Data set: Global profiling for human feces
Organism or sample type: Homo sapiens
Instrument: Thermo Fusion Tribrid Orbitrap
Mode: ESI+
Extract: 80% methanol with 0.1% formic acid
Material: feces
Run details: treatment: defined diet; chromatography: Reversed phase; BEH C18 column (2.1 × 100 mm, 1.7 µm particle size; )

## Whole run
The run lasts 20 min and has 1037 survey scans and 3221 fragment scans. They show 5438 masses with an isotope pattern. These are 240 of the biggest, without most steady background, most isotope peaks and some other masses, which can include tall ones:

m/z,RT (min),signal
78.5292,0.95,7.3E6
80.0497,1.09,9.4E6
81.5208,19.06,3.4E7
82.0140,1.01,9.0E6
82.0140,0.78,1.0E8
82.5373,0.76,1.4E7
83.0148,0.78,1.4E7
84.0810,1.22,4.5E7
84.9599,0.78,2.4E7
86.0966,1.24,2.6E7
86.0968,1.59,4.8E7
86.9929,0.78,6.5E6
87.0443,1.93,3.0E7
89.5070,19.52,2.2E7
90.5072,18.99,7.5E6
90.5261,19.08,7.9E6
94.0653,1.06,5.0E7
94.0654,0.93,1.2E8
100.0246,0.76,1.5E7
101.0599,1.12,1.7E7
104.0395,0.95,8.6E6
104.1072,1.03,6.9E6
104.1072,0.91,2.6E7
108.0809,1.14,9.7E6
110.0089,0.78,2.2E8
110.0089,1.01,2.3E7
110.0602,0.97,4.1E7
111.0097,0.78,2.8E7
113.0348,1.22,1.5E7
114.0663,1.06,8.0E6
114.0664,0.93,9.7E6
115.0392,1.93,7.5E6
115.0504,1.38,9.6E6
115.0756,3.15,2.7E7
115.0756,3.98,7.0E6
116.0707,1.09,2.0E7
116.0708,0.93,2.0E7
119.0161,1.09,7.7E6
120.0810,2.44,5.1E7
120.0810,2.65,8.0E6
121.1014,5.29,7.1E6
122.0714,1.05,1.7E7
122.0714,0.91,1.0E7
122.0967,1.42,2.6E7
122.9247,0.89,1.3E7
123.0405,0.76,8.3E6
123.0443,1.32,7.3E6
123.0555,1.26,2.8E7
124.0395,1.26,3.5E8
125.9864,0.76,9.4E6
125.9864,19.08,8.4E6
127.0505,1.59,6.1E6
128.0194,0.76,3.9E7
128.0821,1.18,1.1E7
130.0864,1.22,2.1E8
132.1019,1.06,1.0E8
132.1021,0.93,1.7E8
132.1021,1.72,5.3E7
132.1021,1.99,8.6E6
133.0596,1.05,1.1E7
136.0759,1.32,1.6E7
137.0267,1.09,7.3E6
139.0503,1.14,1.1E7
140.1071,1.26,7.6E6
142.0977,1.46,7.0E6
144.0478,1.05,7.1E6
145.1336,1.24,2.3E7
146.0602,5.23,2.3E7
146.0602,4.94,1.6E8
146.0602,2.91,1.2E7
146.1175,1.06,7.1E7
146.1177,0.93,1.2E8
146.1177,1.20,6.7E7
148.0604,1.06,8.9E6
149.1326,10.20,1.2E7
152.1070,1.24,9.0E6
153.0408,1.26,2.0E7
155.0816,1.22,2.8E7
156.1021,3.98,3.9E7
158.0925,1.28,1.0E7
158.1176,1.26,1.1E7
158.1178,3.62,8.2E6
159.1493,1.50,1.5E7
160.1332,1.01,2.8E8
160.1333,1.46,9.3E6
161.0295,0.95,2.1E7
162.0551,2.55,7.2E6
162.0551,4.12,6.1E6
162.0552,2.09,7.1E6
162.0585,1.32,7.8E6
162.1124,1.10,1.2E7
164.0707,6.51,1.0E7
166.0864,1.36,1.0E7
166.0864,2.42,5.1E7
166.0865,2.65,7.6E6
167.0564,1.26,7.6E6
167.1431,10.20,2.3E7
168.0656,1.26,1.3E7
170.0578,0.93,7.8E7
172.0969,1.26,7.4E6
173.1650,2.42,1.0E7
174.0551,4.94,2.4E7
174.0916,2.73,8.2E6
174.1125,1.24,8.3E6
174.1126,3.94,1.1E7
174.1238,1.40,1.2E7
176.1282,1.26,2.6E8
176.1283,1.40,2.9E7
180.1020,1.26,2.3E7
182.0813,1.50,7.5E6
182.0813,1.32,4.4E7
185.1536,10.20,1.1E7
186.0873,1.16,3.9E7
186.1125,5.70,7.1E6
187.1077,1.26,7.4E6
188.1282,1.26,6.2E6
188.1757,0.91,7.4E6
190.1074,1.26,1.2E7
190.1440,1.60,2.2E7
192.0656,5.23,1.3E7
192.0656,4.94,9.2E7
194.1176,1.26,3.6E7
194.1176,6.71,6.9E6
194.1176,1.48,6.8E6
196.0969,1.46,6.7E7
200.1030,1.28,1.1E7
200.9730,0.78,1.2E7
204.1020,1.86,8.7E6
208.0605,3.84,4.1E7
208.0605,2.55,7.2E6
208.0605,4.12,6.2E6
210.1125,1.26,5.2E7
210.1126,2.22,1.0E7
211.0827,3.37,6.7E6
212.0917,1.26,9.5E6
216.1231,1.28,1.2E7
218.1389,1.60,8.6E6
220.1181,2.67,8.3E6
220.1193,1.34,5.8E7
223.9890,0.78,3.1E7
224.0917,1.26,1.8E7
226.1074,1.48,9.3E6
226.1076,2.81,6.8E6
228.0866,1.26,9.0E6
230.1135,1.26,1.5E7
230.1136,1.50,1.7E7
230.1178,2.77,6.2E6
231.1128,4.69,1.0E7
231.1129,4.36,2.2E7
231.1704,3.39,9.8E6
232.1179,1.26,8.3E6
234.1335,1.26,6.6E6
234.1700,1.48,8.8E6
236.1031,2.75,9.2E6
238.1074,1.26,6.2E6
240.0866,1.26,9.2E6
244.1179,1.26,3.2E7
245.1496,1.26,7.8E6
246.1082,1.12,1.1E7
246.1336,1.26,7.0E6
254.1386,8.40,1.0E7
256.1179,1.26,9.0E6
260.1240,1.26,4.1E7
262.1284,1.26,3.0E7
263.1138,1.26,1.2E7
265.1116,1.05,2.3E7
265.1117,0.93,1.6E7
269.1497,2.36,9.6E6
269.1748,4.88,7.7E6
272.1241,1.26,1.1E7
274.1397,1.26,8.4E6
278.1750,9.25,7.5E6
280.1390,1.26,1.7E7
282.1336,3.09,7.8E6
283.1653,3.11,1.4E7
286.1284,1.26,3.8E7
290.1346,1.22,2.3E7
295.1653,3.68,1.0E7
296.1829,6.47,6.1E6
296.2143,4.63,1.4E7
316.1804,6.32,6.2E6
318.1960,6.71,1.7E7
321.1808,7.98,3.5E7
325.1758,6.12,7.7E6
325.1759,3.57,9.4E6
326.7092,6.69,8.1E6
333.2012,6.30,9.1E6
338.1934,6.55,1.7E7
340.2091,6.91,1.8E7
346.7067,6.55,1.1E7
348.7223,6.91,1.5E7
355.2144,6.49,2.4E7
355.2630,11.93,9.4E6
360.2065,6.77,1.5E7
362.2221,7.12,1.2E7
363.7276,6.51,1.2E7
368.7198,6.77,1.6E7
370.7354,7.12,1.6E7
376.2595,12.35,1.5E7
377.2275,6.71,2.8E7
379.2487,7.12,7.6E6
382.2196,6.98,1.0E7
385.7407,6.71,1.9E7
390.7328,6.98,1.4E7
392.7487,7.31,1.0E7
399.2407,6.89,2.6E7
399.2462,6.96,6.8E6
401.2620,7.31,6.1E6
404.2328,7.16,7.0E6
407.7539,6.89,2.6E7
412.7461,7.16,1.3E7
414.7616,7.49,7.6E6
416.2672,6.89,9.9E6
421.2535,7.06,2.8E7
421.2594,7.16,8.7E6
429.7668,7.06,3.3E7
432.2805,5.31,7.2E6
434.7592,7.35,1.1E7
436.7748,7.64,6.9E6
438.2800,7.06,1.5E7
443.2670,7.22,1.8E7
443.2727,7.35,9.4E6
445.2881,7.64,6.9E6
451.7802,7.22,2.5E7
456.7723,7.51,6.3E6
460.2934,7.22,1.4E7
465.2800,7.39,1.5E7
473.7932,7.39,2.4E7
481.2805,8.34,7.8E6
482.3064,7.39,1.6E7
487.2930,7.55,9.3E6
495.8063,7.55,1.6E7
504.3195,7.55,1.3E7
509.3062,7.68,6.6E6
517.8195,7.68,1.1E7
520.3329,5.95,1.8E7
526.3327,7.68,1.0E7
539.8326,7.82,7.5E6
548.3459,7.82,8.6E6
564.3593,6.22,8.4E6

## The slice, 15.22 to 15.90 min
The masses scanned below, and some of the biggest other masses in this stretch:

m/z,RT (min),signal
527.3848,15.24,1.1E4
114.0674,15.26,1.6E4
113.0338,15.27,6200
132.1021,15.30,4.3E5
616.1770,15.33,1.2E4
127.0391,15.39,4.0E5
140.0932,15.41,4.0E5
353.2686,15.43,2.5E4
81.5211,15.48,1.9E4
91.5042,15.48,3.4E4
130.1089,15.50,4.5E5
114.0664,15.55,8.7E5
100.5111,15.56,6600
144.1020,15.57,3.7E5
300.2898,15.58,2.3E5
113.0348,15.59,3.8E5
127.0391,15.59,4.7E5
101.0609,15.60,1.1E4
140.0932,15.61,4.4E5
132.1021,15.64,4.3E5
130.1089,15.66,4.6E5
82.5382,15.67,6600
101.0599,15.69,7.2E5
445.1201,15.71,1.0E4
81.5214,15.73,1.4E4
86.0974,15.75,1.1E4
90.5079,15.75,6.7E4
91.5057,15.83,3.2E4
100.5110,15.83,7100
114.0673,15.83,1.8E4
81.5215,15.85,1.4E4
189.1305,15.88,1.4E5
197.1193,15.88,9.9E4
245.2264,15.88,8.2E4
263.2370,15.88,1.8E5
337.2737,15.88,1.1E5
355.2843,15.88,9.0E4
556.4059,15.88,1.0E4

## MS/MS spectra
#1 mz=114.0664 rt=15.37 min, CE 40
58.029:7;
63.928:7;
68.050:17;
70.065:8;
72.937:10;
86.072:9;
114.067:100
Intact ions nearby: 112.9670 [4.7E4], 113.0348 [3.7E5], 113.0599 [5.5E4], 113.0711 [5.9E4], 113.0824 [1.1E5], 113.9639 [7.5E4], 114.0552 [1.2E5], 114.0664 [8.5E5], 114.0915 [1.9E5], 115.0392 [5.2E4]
Likely formula C4H7N3O ([M+H]+, ion C4H8N3O+).

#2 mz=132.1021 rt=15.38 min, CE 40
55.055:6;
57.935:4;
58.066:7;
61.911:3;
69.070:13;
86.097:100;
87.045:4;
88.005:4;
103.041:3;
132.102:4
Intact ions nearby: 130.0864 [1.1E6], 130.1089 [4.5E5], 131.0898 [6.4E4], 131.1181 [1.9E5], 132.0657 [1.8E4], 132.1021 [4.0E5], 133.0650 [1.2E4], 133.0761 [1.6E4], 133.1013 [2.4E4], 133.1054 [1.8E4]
[M+H]+ of C6H13NO2; a weak lead is Isoleucine, CCC(C)C(N)C(=O)O or something close to it. Confidence 0.52.
Peak assignments: m/z 55.055 C4H7+ (C2H7NO2 lost) | m/z 58.066 C3H8N+ (C3H6O2 lost) | m/z 69.070 C5H9+ (CH5NO2 lost) | m/z 86.097 C5H12N+ (CH2O2 lost) | m/z 132.102 precursor
Candidates for C6H13NO2 [M+H]+, with the chance of each: 0.26 Isoleucine, CCC(C)C(N)C(=O)O | 0.09 Leucine, CC(C)CC(N)C(=O)O | 0.03 Norleucine, CCCCC(N)C(=O)O | 0.62 not listed

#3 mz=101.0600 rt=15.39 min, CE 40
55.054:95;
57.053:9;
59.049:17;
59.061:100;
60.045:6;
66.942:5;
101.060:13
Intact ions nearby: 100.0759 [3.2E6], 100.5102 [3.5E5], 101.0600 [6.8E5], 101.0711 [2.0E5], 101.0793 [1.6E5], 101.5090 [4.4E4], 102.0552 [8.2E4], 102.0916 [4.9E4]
Likely formula C5H8O2 ([M+H]+, ion C5H9O2+). This scan alone may not settle the call. Confidence 0.81.
Peak assignments: m/z 55.054 C4H7+ (CH2O2 lost) | m/z 59.049 C3H7O+ (C2H2O lost) | m/z 101.060 precursor
Candidates for C5H8O2 [M+H]+, with the chance of each: 0.32 5-valerolactone, O=C1CCCCO1 | 0.11 Tiglic acid, CC=C(C)C(=O)O | 0.09 Gamma-Valerolactone, CC1CCC(=O)O1 | 0.07 3,3-Dimethylacrylic acid, CC(C)=CC(=O)O | 0.05 Acetylacetone, CC(=O)CC(C)=O | 0.36 not listed

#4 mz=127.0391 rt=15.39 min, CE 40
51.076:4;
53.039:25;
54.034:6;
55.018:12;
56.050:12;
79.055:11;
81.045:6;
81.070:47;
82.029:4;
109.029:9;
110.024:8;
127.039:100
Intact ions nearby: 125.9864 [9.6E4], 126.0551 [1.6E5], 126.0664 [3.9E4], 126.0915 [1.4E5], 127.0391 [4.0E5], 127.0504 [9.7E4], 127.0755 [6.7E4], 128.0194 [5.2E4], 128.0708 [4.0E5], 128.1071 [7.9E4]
The ion is C6H7O3+.

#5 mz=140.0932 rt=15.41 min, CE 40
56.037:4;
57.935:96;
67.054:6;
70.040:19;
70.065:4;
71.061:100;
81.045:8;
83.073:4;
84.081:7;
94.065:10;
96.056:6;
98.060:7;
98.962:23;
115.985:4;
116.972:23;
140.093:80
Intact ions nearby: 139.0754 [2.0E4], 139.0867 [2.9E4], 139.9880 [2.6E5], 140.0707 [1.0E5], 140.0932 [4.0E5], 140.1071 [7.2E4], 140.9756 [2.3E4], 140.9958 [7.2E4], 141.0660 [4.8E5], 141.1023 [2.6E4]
Likely formula C5H9N5 ([M+H]+, ion C5H10N5+). The spectrum may be mixed.

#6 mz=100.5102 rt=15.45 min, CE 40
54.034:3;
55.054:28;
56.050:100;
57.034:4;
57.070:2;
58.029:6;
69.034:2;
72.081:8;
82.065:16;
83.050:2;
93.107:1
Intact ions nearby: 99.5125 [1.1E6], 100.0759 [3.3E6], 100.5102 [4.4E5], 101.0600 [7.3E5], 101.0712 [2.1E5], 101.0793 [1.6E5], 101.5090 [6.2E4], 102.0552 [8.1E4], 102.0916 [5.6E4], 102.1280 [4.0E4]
Not annotated. The spectrum may be mixed.

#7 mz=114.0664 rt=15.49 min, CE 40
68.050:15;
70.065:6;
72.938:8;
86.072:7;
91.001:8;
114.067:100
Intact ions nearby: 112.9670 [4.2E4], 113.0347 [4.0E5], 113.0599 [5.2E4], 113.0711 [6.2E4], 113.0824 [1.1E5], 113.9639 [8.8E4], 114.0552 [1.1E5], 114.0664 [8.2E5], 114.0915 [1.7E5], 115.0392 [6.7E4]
Likely formula C4H7N3O ([M+H]+, ion C4H8N3O+).

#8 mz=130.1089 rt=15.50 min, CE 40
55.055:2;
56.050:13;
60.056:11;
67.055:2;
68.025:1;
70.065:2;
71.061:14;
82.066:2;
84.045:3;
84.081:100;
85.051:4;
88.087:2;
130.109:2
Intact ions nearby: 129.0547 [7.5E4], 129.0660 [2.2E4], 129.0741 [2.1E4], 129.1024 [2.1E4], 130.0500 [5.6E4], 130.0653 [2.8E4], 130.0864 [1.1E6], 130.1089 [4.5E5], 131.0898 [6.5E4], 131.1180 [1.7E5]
Likely formula C4H11N5 ([M+H]+, ion C4H12N5+). Much of the strong signal is not assigned to this ion. The spectrum may be mixed.

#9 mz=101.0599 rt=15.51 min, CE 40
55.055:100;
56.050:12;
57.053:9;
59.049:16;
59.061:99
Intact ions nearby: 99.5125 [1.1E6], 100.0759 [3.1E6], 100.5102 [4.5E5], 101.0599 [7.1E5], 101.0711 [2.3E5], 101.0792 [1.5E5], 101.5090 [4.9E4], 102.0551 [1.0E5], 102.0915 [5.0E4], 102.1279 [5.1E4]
Likely formula C5H8O2 ([M+H]+, ion C5H9O2+). Confidence 0.86.
Peak assignments: m/z 55.055 C4H7+ (CH2O2 lost) | m/z 59.049 C3H7O+ (C2H2O lost)
Candidates for C5H8O2 [M+H]+, with the chance of each: 0.16 5-valerolactone, O=C1CCCCO1 | 0.06 3,3-Dimethylacrylic acid, CC(C)=CC(=O)O | 0.05 4-pentenoic acid, C=CCCC(=O)O | 0.05 Tiglic acid, CC=C(C)C(=O)O | 0.03 Gamma-Valerolactone, CC1CCC(=O)O1 | 0.65 not listed

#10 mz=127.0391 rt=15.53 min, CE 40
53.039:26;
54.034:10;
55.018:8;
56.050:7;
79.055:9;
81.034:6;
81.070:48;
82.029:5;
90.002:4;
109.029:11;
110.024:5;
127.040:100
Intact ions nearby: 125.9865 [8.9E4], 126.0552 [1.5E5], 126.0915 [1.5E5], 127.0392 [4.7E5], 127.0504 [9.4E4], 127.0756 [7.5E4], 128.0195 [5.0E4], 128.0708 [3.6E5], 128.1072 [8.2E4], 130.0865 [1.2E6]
The ion is C6H7O3+.

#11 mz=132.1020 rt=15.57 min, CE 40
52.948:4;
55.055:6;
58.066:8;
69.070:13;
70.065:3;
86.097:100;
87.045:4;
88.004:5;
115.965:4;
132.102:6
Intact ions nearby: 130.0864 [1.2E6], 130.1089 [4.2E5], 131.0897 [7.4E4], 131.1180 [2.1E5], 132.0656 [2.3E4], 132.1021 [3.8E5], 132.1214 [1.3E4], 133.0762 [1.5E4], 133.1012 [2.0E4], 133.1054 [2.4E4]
[M+H]+ of C6H13NO2; a weak lead is Isoleucine, CCC(C)C(N)C(=O)O or something close to it. Confidence 0.52. Likely class: Carboxylic acids and derivatives.
Peak assignments: m/z 55.055 C4H7+ (C2H7NO2 lost) | m/z 58.066 C3H8N+ (C3H6O2 lost) | m/z 69.070 C5H9+ (CH5NO2 lost) | m/z 86.097 C5H12N+ (CH2O2 lost) | m/z 132.102 precursor
Candidates for C6H13NO2 [M+H]+, with the chance of each: 0.26 Isoleucine, CCC(C)C(N)C(=O)O | 0.09 Leucine, CC(C)CC(N)C(=O)O | 0.03 Norleucine, CCCCC(N)C(=O)O | 0.62 not listed

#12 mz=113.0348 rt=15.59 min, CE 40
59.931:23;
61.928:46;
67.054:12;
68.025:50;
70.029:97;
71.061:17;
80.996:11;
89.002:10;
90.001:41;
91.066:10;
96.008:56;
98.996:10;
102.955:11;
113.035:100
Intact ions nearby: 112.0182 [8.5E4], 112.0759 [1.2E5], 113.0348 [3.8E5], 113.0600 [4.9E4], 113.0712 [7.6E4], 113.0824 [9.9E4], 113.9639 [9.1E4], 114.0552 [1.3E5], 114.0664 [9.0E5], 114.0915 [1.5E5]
[M+H]+ of C4H4N2O2; best candidate, uncertain: Uracil, O=c1cc[nH]c(=O)[nH]1.

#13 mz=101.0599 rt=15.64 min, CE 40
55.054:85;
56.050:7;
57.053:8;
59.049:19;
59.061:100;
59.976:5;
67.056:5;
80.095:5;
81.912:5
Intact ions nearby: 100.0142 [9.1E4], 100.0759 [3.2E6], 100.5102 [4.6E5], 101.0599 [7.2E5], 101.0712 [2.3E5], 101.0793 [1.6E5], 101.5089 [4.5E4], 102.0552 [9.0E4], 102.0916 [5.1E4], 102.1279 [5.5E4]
Likely formula C5H8O2 ([M+H]+, ion C5H9O2+). This scan alone may not settle the call. Confidence 0.80.
Peak assignments: m/z 55.054 C4H7+ (CH2O2 lost) | m/z 59.049 C3H7O+ (C2H2O lost)
Candidates for C5H8O2 [M+H]+, with the chance of each: 0.29 5-valerolactone, O=C1CCCCO1 | 0.05 3,3-Dimethylacrylic acid, CC(C)=CC(=O)O | 0.05 4-pentenoic acid, C=CCCC(=O)O | 0.04 Tiglic acid, CC=C(C)C(=O)O | 0.03 Gamma-Valerolactone, CC1CCC(=O)O1 | 0.54 not listed

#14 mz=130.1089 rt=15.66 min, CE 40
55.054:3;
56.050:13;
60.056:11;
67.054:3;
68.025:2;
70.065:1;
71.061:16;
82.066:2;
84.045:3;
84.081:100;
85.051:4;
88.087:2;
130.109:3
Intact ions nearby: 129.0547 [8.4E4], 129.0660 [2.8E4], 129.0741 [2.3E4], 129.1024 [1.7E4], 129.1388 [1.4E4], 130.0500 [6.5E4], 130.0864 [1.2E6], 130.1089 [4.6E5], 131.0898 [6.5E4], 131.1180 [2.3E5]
Likely formula C4H11N5 ([M+H]+, ion C4H12N5+). Much of the strong signal is not assigned to this ion. The spectrum may be mixed.

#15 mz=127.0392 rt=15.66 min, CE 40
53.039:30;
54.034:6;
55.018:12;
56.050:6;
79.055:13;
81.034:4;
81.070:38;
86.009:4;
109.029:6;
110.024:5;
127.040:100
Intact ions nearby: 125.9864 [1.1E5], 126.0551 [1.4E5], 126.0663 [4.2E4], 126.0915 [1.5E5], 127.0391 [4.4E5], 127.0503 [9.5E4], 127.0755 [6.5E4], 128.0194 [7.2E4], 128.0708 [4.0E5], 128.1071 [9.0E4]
The ion is C6H7O3+.

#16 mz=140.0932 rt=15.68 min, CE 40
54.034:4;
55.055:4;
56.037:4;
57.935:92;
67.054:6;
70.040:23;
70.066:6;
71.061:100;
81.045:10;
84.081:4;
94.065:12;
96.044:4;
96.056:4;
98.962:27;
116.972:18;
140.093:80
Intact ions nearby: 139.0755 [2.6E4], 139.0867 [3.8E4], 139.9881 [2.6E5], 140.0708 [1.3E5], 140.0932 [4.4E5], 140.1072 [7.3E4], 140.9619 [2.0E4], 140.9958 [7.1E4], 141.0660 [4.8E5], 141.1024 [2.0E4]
Likely formula C5H9N5 ([M+H]+, ion C5H10N5+). The spectrum may be mixed.

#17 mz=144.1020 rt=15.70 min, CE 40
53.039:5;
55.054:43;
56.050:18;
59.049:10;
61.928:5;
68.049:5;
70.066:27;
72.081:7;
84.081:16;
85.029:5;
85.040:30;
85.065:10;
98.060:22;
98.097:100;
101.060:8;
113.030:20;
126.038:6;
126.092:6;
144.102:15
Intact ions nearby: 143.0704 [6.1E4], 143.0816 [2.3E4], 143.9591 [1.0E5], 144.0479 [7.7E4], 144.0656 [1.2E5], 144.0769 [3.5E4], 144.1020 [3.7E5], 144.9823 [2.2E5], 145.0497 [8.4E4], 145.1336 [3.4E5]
Ion formula probably C7H14NO2+. This spectrum alone may not be enough to confirm it. Confidence 0.84. The spectrum may be mixed.
Peak assignments: m/z 53.039 C4H5+ (C3H9NO2 lost) | m/z 55.054 C4H7+ (C3H7NO2 lost) | m/z 56.050 C3H6N+ (C4H8O2 lost) | m/z 59.049 C3H7O+ (C4H7NO lost) | m/z 68.049 C4H6N+ (C3H8O2 lost) | m/z 70.066 C4H8N+ (C3H6O2 lost) | m/z 72.081 C4H10N+ (C3H4O2 lost) | m/z 84.081 C5H10N+ (C2H4O2 lost) | m/z 85.029 C4H5O2+ (C3H9N lost) | m/z 85.065 C5H9O+ (C2H5NO lost) | m/z 98.060 C5H8NO+ (C2H6O lost) | m/z 98.097 C6H12N+ (CH2O2 lost) | m/z 101.060 C5H9O2+ (C2H5N lost) | m/z 126.092 C7H12NO+ (H2O lost) | m/z 144.102 precursor

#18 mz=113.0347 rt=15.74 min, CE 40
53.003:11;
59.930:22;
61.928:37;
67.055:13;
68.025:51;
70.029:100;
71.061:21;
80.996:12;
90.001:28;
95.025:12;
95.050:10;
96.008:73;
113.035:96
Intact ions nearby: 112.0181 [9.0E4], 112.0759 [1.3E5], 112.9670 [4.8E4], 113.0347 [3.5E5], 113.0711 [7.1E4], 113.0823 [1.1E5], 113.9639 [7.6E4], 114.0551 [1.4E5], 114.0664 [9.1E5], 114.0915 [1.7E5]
[M+H]+ of C4H4N2O2; best candidate, uncertain: Uracil, O=c1cc[nH]c(=O)[nH]1. Confidence 0.52.
Peak assignments: m/z 53.003 C3HO+ (CH4N2O lost) | m/z 70.029 C3H4NO+ (HNCO lost) | m/z 95.025 C4H3N2O+ (H2O lost) | m/z 96.008 C4H2NO2+ (NH3 lost) | m/z 113.035 precursor
Candidates for C4H4N2O2 [M+H]+, with the chance of each: 0.52 Uracil, O=c1cc[nH]c(=O)[nH]1 | 0.06 4-iminooxazin-3-one, N=c1cco[nH]c1=O | 0.42 not listed

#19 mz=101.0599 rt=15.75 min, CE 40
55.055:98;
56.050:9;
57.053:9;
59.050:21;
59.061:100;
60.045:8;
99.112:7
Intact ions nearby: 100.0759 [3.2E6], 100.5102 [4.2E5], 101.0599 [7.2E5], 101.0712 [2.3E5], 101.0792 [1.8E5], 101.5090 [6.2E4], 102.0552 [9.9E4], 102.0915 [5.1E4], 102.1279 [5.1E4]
Likely formula C5H8O2 ([M+H]+, ion C5H9O2+). This scan alone may not settle the call. Confidence 0.80.
Peak assignments: m/z 55.055 C4H7+ (CH2O2 lost) | m/z 59.050 C3H7O+ (C2H2O lost)
Candidates for C5H8O2 [M+H]+, with the chance of each: 0.29 5-valerolactone, O=C1CCCCO1 | 0.05 3,3-Dimethylacrylic acid, CC(C)=CC(=O)O | 0.05 4-pentenoic acid, C=CCCC(=O)O | 0.04 Tiglic acid, CC=C(C)C(=O)O | 0.03 Gamma-Valerolactone, CC1CCC(=O)O1 | 0.54 not listed

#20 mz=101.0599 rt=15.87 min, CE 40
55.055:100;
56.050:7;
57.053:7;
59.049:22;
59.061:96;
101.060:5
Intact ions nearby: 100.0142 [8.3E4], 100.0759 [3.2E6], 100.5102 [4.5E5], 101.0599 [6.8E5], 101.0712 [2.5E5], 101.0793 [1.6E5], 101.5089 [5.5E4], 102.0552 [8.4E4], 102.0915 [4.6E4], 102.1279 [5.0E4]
Likely formula C5H8O2 ([M+H]+, ion C5H9O2+). Confidence 0.86.
Peak assignments: m/z 55.055 C4H7+ (CH2O2 lost) | m/z 59.049 C3H7O+ (C2H2O lost) | m/z 101.060 precursor
Candidates for C5H8O2 [M+H]+, with the chance of each: 0.16 5-valerolactone, O=C1CCCCO1 | 0.06 3,3-Dimethylacrylic acid, CC(C)=CC(=O)O | 0.05 4-pentenoic acid, C=CCCC(=O)O | 0.05 Tiglic acid, CC=C(C)C(=O)O | 0.03 Gamma-Valerolactone, CC1CCC(=O)O1 | 0.65 not listed

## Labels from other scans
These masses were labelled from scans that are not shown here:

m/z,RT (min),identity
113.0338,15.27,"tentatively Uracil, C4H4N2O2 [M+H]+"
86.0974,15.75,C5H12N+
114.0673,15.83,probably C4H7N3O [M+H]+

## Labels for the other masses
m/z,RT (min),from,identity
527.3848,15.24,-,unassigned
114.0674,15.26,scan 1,probably C4H7N3O [M+H]+
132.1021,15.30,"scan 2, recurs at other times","tentatively Isoleucine or an isomer, C6H13NO2 [M+H]+ (perhaps background, or a peak's tail)"
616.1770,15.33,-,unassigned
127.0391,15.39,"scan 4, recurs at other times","probably C6H7O3+ (perhaps background, or a peak's tail)"
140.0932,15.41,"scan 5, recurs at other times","probably C5H9N5 [M+H]+ (the spectrum may be mixed) (perhaps background, or a peak's tail)"
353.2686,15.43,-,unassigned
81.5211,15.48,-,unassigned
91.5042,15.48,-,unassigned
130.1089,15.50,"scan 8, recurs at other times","probably C4H11N5 [M+H]+ (the spectrum may be mixed) (perhaps background, or a peak's tail)"
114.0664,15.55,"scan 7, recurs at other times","probably C4H7N3O [M+H]+ (perhaps background, or a peak's tail)"
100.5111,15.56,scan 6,unassigned
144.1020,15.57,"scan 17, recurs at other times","tentatively C7H14NO2+ (the spectrum may be mixed) (perhaps background, or a peak's tail)"
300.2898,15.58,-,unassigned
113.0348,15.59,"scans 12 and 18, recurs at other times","tentatively Uracil, C4H4N2O2 [M+H]+ (perhaps background, or a peak's tail)"
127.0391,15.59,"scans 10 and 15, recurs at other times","probably C6H7O3+ (perhaps background, or a peak's tail)"
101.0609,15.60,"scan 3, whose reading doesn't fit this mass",unassigned
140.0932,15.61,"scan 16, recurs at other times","probably C5H9N5 [M+H]+ (the spectrum may be mixed) (perhaps background, or a peak's tail)"
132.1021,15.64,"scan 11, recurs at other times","tentatively Isoleucine or an isomer, C6H13NO2 [M+H]+ (perhaps background, or a peak's tail)"
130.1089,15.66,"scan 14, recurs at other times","probably C4H11N5 [M+H]+ (the spectrum may be mixed) (perhaps background, or a peak's tail)"
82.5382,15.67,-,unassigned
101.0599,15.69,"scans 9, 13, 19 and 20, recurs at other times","probably C5H8O2 [M+H]+ (perhaps background, or a peak's tail)"
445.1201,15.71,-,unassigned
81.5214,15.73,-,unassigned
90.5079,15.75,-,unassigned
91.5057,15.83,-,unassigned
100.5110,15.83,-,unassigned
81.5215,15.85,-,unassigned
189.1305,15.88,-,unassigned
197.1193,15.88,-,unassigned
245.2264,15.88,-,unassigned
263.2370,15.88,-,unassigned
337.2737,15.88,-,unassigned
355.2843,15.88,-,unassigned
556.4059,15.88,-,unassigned